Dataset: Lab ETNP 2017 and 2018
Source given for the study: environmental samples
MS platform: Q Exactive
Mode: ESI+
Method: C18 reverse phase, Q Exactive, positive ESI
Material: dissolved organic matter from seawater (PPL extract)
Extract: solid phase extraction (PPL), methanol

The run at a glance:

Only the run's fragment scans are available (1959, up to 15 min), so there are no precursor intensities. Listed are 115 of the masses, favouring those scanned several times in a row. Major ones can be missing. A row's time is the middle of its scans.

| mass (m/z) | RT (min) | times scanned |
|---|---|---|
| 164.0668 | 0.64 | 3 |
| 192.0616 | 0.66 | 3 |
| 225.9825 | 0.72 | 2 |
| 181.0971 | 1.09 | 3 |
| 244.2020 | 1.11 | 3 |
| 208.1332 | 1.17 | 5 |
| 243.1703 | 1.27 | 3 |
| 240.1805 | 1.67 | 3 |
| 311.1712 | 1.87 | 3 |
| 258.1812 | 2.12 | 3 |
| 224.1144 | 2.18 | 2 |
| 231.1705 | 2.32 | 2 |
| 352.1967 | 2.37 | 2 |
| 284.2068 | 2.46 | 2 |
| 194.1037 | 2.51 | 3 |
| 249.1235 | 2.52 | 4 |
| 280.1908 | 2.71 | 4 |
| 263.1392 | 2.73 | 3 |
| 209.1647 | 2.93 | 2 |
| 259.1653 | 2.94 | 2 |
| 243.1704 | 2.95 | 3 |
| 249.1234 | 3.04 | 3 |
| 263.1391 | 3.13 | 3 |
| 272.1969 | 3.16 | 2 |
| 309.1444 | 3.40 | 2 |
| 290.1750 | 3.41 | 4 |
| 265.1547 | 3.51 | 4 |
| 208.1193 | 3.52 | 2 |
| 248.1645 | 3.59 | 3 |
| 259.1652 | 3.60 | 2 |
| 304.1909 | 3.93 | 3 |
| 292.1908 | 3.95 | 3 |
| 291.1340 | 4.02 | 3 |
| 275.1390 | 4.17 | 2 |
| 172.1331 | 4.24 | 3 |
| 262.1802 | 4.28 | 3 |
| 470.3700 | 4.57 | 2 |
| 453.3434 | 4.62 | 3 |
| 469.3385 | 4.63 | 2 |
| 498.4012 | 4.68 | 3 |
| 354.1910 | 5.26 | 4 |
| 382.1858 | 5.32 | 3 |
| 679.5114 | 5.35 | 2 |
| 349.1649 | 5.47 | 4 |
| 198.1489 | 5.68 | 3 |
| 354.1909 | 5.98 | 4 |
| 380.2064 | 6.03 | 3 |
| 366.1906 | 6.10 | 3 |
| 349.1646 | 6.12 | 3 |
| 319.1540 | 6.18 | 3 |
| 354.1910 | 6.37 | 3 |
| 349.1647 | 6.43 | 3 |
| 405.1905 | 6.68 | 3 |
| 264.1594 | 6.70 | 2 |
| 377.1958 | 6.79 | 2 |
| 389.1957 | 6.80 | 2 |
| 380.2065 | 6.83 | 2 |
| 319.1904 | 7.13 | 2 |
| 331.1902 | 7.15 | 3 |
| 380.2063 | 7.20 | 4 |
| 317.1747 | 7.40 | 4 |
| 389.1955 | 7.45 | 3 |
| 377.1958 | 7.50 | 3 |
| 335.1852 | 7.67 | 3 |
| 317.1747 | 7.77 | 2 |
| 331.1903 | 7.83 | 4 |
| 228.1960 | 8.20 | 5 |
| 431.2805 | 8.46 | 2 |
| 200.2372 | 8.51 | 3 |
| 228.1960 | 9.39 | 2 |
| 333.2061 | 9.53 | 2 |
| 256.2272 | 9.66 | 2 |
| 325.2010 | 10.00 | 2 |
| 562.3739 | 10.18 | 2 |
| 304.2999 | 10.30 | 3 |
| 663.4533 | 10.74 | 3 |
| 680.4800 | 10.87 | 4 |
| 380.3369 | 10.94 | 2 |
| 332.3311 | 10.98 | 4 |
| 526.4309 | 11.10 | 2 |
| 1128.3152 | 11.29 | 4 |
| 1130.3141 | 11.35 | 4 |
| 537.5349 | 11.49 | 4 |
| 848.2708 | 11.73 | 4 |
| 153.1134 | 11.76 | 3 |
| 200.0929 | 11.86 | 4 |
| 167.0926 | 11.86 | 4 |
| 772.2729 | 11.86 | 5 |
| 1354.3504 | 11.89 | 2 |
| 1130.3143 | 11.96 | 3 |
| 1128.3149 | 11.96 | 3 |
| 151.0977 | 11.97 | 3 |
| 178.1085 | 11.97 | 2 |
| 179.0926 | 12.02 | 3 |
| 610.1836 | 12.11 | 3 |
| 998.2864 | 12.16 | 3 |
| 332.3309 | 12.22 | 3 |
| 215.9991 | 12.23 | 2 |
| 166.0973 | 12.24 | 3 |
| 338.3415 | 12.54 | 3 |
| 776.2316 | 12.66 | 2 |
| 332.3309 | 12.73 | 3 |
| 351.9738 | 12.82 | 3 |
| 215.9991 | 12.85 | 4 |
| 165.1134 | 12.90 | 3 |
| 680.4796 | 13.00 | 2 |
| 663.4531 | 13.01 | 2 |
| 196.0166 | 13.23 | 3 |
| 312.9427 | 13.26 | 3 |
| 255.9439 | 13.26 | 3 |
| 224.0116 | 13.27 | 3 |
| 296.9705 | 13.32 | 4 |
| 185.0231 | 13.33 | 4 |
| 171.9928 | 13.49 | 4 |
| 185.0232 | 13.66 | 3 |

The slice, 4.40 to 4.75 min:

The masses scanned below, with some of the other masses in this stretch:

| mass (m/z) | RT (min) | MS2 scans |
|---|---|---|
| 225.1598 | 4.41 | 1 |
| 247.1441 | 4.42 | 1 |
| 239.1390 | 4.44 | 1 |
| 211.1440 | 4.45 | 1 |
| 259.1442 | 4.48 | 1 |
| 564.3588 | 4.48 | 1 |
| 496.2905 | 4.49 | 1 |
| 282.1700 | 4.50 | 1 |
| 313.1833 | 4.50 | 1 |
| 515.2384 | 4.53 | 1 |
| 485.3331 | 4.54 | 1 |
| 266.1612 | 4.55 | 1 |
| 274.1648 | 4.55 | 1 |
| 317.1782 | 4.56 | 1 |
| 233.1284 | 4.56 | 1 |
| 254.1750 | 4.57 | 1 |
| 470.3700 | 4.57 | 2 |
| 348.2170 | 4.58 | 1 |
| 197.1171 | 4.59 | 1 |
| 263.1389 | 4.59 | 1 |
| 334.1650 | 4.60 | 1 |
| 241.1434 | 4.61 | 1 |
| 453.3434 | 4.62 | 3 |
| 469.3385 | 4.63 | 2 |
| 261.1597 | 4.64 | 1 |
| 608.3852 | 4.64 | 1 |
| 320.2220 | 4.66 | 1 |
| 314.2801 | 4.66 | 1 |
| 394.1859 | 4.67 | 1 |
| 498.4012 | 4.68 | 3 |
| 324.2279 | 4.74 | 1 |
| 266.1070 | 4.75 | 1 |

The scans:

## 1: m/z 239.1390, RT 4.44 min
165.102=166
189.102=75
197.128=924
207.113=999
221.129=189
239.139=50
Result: Ion C12H19N2O3+, likely [M+H]+ of C12H18N2O3; structure open.
Peak formulas, by exact mass:
  239.139: precursor
  221.129: C12H17N2O2+ loss of H2O
  207.113: C11H15N2O2+ loss of CH4O
  197.128: C10H17N2O2+ loss of C2H2O
  189.102: C11H13N2O+
  165.102: C9H13N2O+ loss of C3H6O2

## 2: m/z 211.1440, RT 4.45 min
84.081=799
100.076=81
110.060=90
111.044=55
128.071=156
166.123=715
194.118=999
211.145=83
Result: Ion C11H19N2O2+, likely [M+H]+ of C11H18N2O2; structure open.
Peak formulas, by exact mass:
  211.145: precursor
  194.118: C11H16NO2+ loss of NH3
  166.123: C10H16NO+ loss of CH3NO
  128.071: C6H10NO2+ loss of C5H9N
  111.044: C6H7O2+
  110.060: C6H8NO+
  100.076: C5H10NO+
  84.081: C5H10N+

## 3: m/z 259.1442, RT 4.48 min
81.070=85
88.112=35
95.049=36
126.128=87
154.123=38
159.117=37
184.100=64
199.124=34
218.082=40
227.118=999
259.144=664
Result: Ion C15H19N2O2+, likely [M+H]+ of C15H18N2O2; structure open.
Peak formulas, by exact mass:
  259.144: precursor
  227.118: C14H15N2O+ loss of CH4O
  81.070: C6H9+

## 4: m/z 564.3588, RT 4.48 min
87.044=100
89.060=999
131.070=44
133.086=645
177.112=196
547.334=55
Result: Level 2: dodecaethylene glycol | C24H50O13 | [M+NH4]+ | OCCOCCOCCOCCOCCOCCOCCOCCOCCOCCOCCOCCO Stereochemistry is not determined. Belongs to Organic oxygen compounds / Organooxygen compounds.
Peak formulas, by exact mass:
  547.334: C24H51O13+ loss of NH3
  177.112: C8H17O4+ from *CCOCCOCCOCCO
  133.086: C6H13O3+ from *CCOCCOCCO
  131.070: C6H11O3+
  89.060: C4H9O2+ from *CCOCCO
  87.044: C4H7O2+

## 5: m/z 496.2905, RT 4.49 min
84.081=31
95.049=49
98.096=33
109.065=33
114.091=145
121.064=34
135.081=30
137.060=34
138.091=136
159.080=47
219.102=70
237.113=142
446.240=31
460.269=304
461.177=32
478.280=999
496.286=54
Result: The ion is C26H42NO8+.
Peak formulas, by exact mass:
  496.286: precursor
  478.280: C26H40NO7+ loss of H2O
  460.269: C26H38NO6+ loss of 2 H2O
  237.113: C13H17O4+
  219.102: C13H15O3+
  159.080: C11H11O+
  138.091: C8H12NO+
  114.091: C6H12NO+
  95.049: C6H7O+

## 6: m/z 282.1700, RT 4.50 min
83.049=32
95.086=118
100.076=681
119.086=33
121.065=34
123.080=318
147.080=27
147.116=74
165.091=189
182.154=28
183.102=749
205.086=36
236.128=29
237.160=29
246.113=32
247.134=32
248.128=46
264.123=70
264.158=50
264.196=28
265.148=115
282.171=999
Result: The ion is C15H24NO4+.
Peak formulas, by exact mass:
  282.171: precursor
  248.128: C14H18NO3+
  247.134: C15H19O3+ loss of H2O + NH3
  205.086: C12H13O3+
  183.102: C10H15O3+ loss of C5H9NO
  165.091: C10H13O2+
  147.116: C11H15+
  123.080: C8H11O+
  121.065: C8H9O+
  119.086: C9H11+
  100.076: C5H10NO+
  95.086: C7H11+
  83.049: C5H7O+

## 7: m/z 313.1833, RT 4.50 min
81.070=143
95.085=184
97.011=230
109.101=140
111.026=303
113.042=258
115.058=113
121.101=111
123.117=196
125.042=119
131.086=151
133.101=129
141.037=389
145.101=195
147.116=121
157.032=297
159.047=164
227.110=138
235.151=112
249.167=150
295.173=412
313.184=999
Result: Tentative composition C17H29O3S+.
Peak formulas, by exact mass:
  313.184: precursor
  295.173: C17H27O2S+ loss of H2O
  249.167: C16H25S+ loss of CH2O2 + H2O
  235.151: C15H23S+ loss of C2H6O3
  227.110: C12H19O2S+ loss of C5H10O
  159.047: C7H11O2S+
  157.032: C7H9O2S+
  147.116: C11H15+
  145.101: C11H13+
  141.037: C7H9OS+
  133.101: C10H13+
  131.086: C10H11+
  125.042: C7H9S+
  123.117: C9H15+
  121.101: C9H13+
  115.058: C6H11S+
  113.042: C6H9S+
  111.026: C6H7S+
  109.101: C8H13+
  97.011: C5H5S+
  95.085: C7H11+
  81.070: C6H9+

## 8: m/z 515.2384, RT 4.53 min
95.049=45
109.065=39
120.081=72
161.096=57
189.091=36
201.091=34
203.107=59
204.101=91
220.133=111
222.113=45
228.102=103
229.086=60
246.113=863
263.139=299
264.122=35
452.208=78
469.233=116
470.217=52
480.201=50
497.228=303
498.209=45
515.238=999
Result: Ion C27H35N2O8+, likely [M+H]+ of C27H34N2O8; structure open.
Peak formulas, by exact mass:
  515.238: precursor
  497.228: C27H33N2O7+ loss of H2O
  480.201: C27H30NO7+ loss of H2O + NH3
  470.217: C26H32NO7+ loss of CH3NO
  469.233: C26H33N2O6+ loss of CH2O2
  452.208: C26H30NO6+ loss of CH5NO2
  264.122: C14H18NO4+
  263.139: C14H19N2O3+
  246.113: C14H16NO3+
  229.086: C14H13O3+
  228.102: C14H14NO2+
  222.113: C12H16NO3+
  220.133: C13H18NO2+
  204.101: C12H14NO2+
  203.107: C13H15O2+
  189.091: C12H13O2+
  161.096: C11H13O+
  120.081: C8H10N+
  109.065: C7H9O+
  95.049: C6H7O+

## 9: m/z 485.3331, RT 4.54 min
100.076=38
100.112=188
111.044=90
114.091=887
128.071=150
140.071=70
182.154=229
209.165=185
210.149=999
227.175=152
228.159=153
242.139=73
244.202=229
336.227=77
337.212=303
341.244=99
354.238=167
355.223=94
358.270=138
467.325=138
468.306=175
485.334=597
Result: Ion C24H45N4O6+, likely [M+H]+ of C24H44N4O6; structure open. Likely class: Fatty Acyls.
Peak formulas, by exact mass:
  485.334: precursor
  468.306: C24H42N3O6+ loss of NH3
  467.325: C24H43N4O5+ loss of H2O
  358.270: C18H36N3O4+
  355.223: C18H31N2O5+
  354.238: C18H32N3O4+
  341.244: C18H33N2O4+
  337.212: C18H29N2O4+
  244.202: C12H26N3O2+
  242.139: C12H20NO4+
  228.159: C12H22NO3+
  227.175: C12H23N2O2+
  210.149: C12H20NO2+
  209.165: C12H21N2O+
  182.154: C11H20NO+
  140.071: C7H10NO2+
  128.071: C6H10NO2+
  114.091: C6H12NO+
  111.044: C6H7O2+
  100.112: C6H14N+

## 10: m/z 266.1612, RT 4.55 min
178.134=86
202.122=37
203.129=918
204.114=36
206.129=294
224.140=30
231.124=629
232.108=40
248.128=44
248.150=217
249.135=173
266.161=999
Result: Ion C12H20N5O2+, likely [M+H]+ of C12H19N5O2; structure open.
Peak formulas, by exact mass:
  266.161: precursor
  249.135: C12H17N4O2+ loss of NH3
  248.150: C12H18N5O+ loss of H2O
  231.124: C12H15N4O+ loss of H2O + NH3
  206.129: C11H16N3O+ loss of CH4N2O
  203.129: C11H15N4+ loss of CH5NO2
  178.134: C10H16N3+ loss of C2H4N2O2

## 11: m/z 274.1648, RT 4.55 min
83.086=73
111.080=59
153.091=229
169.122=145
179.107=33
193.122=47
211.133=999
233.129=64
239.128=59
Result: The ion is C13H24NO5+.
Peak formulas, by exact mass:
  239.128: C13H19O4+ loss of H2O + NH3
  211.133: C12H19O3+ loss of CH5NO2
  193.122: C12H17O2+
  169.122: C10H17O2+
  153.091: C9H13O2+
  111.080: C7H11O+
  83.086: C6H11+

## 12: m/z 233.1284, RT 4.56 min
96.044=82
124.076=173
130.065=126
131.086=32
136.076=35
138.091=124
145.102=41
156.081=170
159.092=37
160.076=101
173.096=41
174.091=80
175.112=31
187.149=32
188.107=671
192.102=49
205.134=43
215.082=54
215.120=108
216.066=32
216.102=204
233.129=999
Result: The ion is C13H17N2O2+.
Peak formulas, by exact mass:
  233.129: precursor
  216.102: C13H14NO2+ loss of NH3
  205.134: C12H17N2O+ loss of CO
  192.102: C11H14NO2+ loss of C2H3N
  188.107: C12H14NO+ loss of CH3NO
  175.112: C12H15O+ loss of CH2N2O
  174.091: C11H12NO+ loss of C2H5NO
  173.096: C12H13O+ loss of CH4N2O
  160.076: C10H10NO+ loss of C3H7NO
  159.092: C10H11N2+ loss of C3H6O2
  156.081: C11H10N+ loss of C2H7NO2
  145.102: C11H13+ loss of C2H4N2O2
  138.091: C8H12NO+ loss of C5H5NO
  136.076: C8H10NO+ loss of C5H7NO
  131.086: C10H11+
  130.065: C9H8N+
  124.076: C7H10NO+
  96.044: C5H6NO+

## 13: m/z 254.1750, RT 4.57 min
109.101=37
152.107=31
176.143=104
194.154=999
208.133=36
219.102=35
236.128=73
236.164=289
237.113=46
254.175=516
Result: Ion C14H24NO3+, likely [M+H]+ of C14H23NO3; structure open.
Peak formulas, by exact mass:
  254.175: precursor
  236.164: C14H22NO2+ loss of H2O
  194.154: C12H20NO+ loss of C2H4O2
  176.143: C12H18N+ loss of C2H6O3

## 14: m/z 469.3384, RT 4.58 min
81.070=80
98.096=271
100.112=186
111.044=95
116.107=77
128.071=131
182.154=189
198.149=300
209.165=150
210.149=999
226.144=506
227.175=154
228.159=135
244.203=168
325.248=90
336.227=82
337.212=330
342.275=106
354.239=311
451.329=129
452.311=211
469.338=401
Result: Ion C24H45N4O5+, likely [M+H]+ of C24H44N4O5; structure open. Likely class: Fatty Acyls.
Peak formulas, by exact mass:
  469.338: precursor
  452.311: C24H42N3O5+ loss of NH3
  451.329: C24H43N4O4+ loss of H2O
  354.239: C18H32N3O4+
  342.275: C18H36N3O3+
  337.212: C18H29N2O4+
  336.227: C18H30N3O3+
  325.248: C18H33N2O3+
  244.203: C12H26N3O2+
  228.159: C12H22NO3+
  227.175: C12H23N2O2+
  226.144: C12H20NO3+
  210.149: C12H20NO2+
  209.165: C12H21N2O+
  198.149: C11H20NO2+
  182.154: C11H20NO+
  128.071: C6H10NO2+
  116.107: C6H14NO+
  111.044: C6H7O2+
  100.112: C6H14N+
  98.096: C6H12N+
  81.070: C6H9+

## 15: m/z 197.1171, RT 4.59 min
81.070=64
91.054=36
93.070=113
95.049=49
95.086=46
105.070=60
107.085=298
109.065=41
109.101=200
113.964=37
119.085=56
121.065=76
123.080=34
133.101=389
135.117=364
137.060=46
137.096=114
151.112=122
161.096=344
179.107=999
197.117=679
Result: C11H16O3, seen as [M+H]+. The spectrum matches Loliolide, CC1(C)CC(O)CC2(C)OC(=O)C=C12 (MSI level 2). No standard was run, so an isomer is possible.
Peak formulas, by exact mass:
  197.117: precursor
  179.107: C11H15O2+ loss of H2O
  161.096: C11H13O+ loss of 2 H2O
  151.112: C10H15O+ loss of CH2O2
  137.096: C9H13O+ loss of C2H4O2
  137.060: C8H9O2+ loss of C3H8O
  135.117: C10H15+ loss of CH2O3
  133.101: C10H13+ loss of CH2O2 + H2O
  123.080: C8H11O+ loss of C3H6O2
  121.065: C8H9O+ loss of C3H8O2
  119.085: C9H11+ loss of C2H6O3
  109.101: C8H13+ loss of C3H4O3
  109.065: C7H9O+ loss of C4H8O2
  107.085: C8H11+ loss of C3H6O3
  105.070: C8H9+ loss of C3H8O3
  95.086: C7H11+
  95.049: C6H7O+
  93.070: C7H9+
  91.054: C7H7+
  81.070: C6H9+

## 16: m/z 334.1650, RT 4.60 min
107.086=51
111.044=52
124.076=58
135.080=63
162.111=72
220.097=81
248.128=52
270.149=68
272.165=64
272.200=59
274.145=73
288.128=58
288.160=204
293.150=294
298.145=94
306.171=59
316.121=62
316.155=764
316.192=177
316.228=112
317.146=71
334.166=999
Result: The ion is C18H24NO5+.
Peak formulas, by exact mass:
  334.166: precursor
  316.155: C18H22NO4+ loss of H2O
  306.171: C17H24NO4+ loss of CO
  298.145: C18H20NO3+ loss of 2 H2O
  288.160: C17H22NO3+ loss of CH2O2
  272.165: C17H22NO2+ loss of CH2O3
  270.149: C17H20NO2+ loss of CH2O2 + H2O
  248.128: C14H18NO3+ loss of C4H6O2
  220.097: C12H14NO3+
  135.080: C9H11O+
  124.076: C7H10NO+
  111.044: C6H7O2+
  107.086: C8H11+

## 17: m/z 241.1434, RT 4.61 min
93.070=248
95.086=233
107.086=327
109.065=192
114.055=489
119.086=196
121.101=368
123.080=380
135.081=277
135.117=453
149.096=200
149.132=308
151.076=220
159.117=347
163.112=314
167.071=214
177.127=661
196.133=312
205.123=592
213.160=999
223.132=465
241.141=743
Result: Mass differences fit H2O to 223.132, 2 H2O to 205.123, CH2O2 + H2O to 177.127, C6H10O4 to 95.086. Fragments with one fitting formula: 167.071 C9H11O3+, 163.112 C11H15O+, 151.076 C9H11O2+, 149.132 C11H17+, 149.096 C10H13O+, 135.117 C10H15+, 135.081 C9H11O+, 123.080 C8H11O+, 121.101 C9H13+, 119.086 C9H11+, 109.065 C7H9O+, 107.086 C8H11+, 95.086 C7H11+, 93.070 C7H9+. No formula scored well. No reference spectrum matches.

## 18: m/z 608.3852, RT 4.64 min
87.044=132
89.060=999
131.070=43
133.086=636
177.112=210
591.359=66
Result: Level 3: C26H54O14 | [M+NH4]+ | HO-PEG13-OH or isomer | OCCOCCOCCOCCOCCOCCOCCOCCOCCOCCOCCOCCOCCO.
Peak formulas, by exact mass:
  177.112: C8H17O4+
  133.086: C6H13O3+
  89.060: C4H9O2+
  87.044: C4H7O2+

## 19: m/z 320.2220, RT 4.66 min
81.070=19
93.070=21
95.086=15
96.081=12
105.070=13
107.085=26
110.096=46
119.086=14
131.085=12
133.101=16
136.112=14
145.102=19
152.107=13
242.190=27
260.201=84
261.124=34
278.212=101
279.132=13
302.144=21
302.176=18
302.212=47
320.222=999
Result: The ion is C19H30NO3+.
Peak formulas, by exact mass:
  320.222: precursor
  302.212: C19H28NO2+ loss of H2O
  278.212: C17H28NO2+ loss of C2H2O
  260.201: C17H26NO+ loss of C2H4O2
  242.190: C17H24N+ loss of C2H6O3
  152.107: C9H14NO+
  145.102: C11H13+
  136.112: C9H14N+
  133.101: C10H13+
  131.085: C10H11+
  119.086: C9H11+
  110.096: C7H12N+
  107.085: C8H11+
  105.070: C8H9+
  96.081: C6H10N+
  95.086: C7H11+
  93.070: C7H9+
  81.070: C6H9+

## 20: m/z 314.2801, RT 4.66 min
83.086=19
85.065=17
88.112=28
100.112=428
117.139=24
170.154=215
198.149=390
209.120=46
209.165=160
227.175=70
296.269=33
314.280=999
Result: Ion C17H36N3O2+, likely [M+H]+ of C17H35N3O2; structure open.
Peak formulas, by exact mass:
  314.280: precursor
  296.269: C17H34N3O+ loss of H2O
  227.175: C12H23N2O2+ loss of C5H13N
  198.149: C11H20NO2+
  170.154: C10H20NO+
  117.139: C6H17N2+
  100.112: C6H14N+
  88.112: C5H14N+
  83.086: C6H11+
Ranked candidates for C17H35N3O2 [M+H]+:
  CCCCCNC(=O)CCCCC(=O)NCCCCCCN (in silico) (0.20)
  something else (0.80)

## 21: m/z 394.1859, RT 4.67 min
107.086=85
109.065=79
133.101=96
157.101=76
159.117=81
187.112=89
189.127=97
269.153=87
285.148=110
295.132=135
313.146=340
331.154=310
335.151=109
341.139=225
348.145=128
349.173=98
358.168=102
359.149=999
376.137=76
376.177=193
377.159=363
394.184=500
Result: Ion C20H28NO7+, likely [M+NH4]+ of C20H24O7; structure open.
Peak formulas, by exact mass:
  394.184: precursor
  377.159: C20H25O7+ loss of NH3
  376.177: C20H26NO6+ loss of H2O
  359.149: C20H23O6+ loss of H2O + NH3
  348.145: C18H22NO6+ loss of C2H6O
  341.139: C20H21O5+ loss of 2 H2O + NH3
  331.154: C19H23O5+ loss of CH5NO2
  295.132: C19H19O3+
  285.148: C18H21O3+
  189.127: C13H17O+
  187.112: C13H15O+
  159.117: C12H15+
  157.101: C12H13+
  133.101: C10H13+
  109.065: C7H9O+
  107.086: C8H11+

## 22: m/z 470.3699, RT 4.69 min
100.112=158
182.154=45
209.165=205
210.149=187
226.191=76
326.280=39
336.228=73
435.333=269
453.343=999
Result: [M+NH4]+ of C24H44N4O4; best candidate, uncertain: O=C1CCCCC(=O)NCCCCCCNC(=O)CCCCC(=O)NCCCCCCN1. Likely class: Lactams.
Peak formulas, by exact mass:
  453.343: C24H45N4O4+ loss of NH3
  435.333: C24H43N4O3+ loss of H2O + NH3
  226.191: C12H24N3O+
  210.149: C12H20NO2+
  209.165: C12H21N2O+
  182.154: C11H20NO+
  100.112: C6H14N+
Ranked candidates for C24H44N4O4 [M+NH4]+:
  O=C1CCCCC(=O)NCCCCCCNC(=O)CCCCC(=O)NCCCCCCN1 (0.68)
  something else (0.32)

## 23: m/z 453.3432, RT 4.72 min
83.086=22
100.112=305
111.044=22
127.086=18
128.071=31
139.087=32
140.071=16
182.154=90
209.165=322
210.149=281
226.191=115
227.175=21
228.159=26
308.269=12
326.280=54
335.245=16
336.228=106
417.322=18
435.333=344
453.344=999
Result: Elutes with scan 22, and the two masses fit one molecule, C24H44N4O4, as [M+NH4]+ there and [M+H]+ here. So this ion is probably C24H45N4O4+.
Peak formulas, by exact mass:
  453.344: precursor
  435.333: C24H43N4O3+ loss of H2O
  417.322: C24H41N4O2+ loss of 2 H2O
  336.228: C18H30N3O3+
  335.245: C18H31N4O2+
  326.280: C18H36N3O2+
  228.159: C12H22NO3+
  227.175: C12H23N2O2+
  226.191: C12H24N3O+
  210.149: C12H20NO2+
  209.165: C12H21N2O+
  182.154: C11H20NO+
  140.071: C7H10NO2+
  139.087: C7H11N2O+
  128.071: C6H10NO2+
  127.086: C6H11N2O+
  111.044: C6H7O2+
  100.112: C6H14N+
  83.086: C6H11+

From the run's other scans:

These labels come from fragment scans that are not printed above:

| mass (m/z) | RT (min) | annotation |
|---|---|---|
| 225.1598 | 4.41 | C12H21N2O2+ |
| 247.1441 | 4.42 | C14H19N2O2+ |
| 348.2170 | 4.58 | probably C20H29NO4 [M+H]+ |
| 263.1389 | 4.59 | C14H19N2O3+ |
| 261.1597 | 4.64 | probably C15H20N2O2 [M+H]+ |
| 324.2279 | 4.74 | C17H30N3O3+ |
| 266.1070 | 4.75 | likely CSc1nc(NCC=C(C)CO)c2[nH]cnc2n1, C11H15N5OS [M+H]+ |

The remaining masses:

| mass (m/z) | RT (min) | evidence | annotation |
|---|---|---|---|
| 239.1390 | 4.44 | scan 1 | probably C12H18N2O3 [M+H]+ |
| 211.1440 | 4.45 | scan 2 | probably C11H18N2O2 [M+H]+ |
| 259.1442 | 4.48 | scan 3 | probably C15H18N2O2 [M+H]+ |
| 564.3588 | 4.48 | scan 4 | putatively dodecaethylene glycol, C24H50O13 [M+NH4]+, usually a lab contaminant |
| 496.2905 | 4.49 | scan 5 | C26H42NO8+ |
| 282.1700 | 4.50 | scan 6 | C15H24NO4+ |
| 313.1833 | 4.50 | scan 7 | tentatively C17H29O3S+ |
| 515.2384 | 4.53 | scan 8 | probably C27H34N2O8 [M+H]+ |
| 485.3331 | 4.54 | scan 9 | probably C24H44N4O6 [M+H]+ |
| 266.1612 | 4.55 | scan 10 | probably C12H19N5O2 [M+H]+ |
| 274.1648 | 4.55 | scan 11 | C13H24NO5+ |
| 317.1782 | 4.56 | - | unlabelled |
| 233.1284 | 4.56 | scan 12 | C13H17N2O2+ |
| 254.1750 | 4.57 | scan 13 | probably C14H23NO3 [M+H]+ |
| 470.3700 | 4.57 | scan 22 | tentatively O=C1CCCCC(=O)NCCCCCCNC(=O)CCCCC(=O)NCCCCCCN1, C24H44N4O4 [M+NH4]+, usually a lab contaminant |
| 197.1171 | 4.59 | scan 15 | putatively Loliolide, C11H16O3 [M+H]+ |
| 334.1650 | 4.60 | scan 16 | C18H24NO5+ |
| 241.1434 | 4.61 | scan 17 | unlabelled |
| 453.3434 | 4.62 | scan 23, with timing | probably [M+H]+ of the molecule that gives 470.3700 (tentatively O=C1CCCCC(=O)NCCCCCCNC(=O)CCCCC(=O)NCCCCCCN1), usually a lab contaminant |
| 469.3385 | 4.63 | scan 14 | probably C24H44N4O5 [M+H]+ |
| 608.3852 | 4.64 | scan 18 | tentatively HO-PEG13-OH or an isomer, C26H54O14 [M+NH4]+, usually a lab contaminant |
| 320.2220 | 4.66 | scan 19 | C19H30NO3+ |
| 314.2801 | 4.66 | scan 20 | probably C17H35N3O2 [M+H]+ |
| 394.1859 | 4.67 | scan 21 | probably C20H24O7 [M+NH4]+ |
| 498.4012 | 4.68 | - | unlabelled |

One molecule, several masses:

- At 4.57 min, 2 masses probably come from one molecule, tentatively O=C1CCCCC(=O)NCCCCCCNC(=O)CCCCC(=O)NCCCCCCN1 (C24H44N4O4), usually a lab contaminant: 470.3700 [M+NH4]+ and 453.3434 [M+H]+.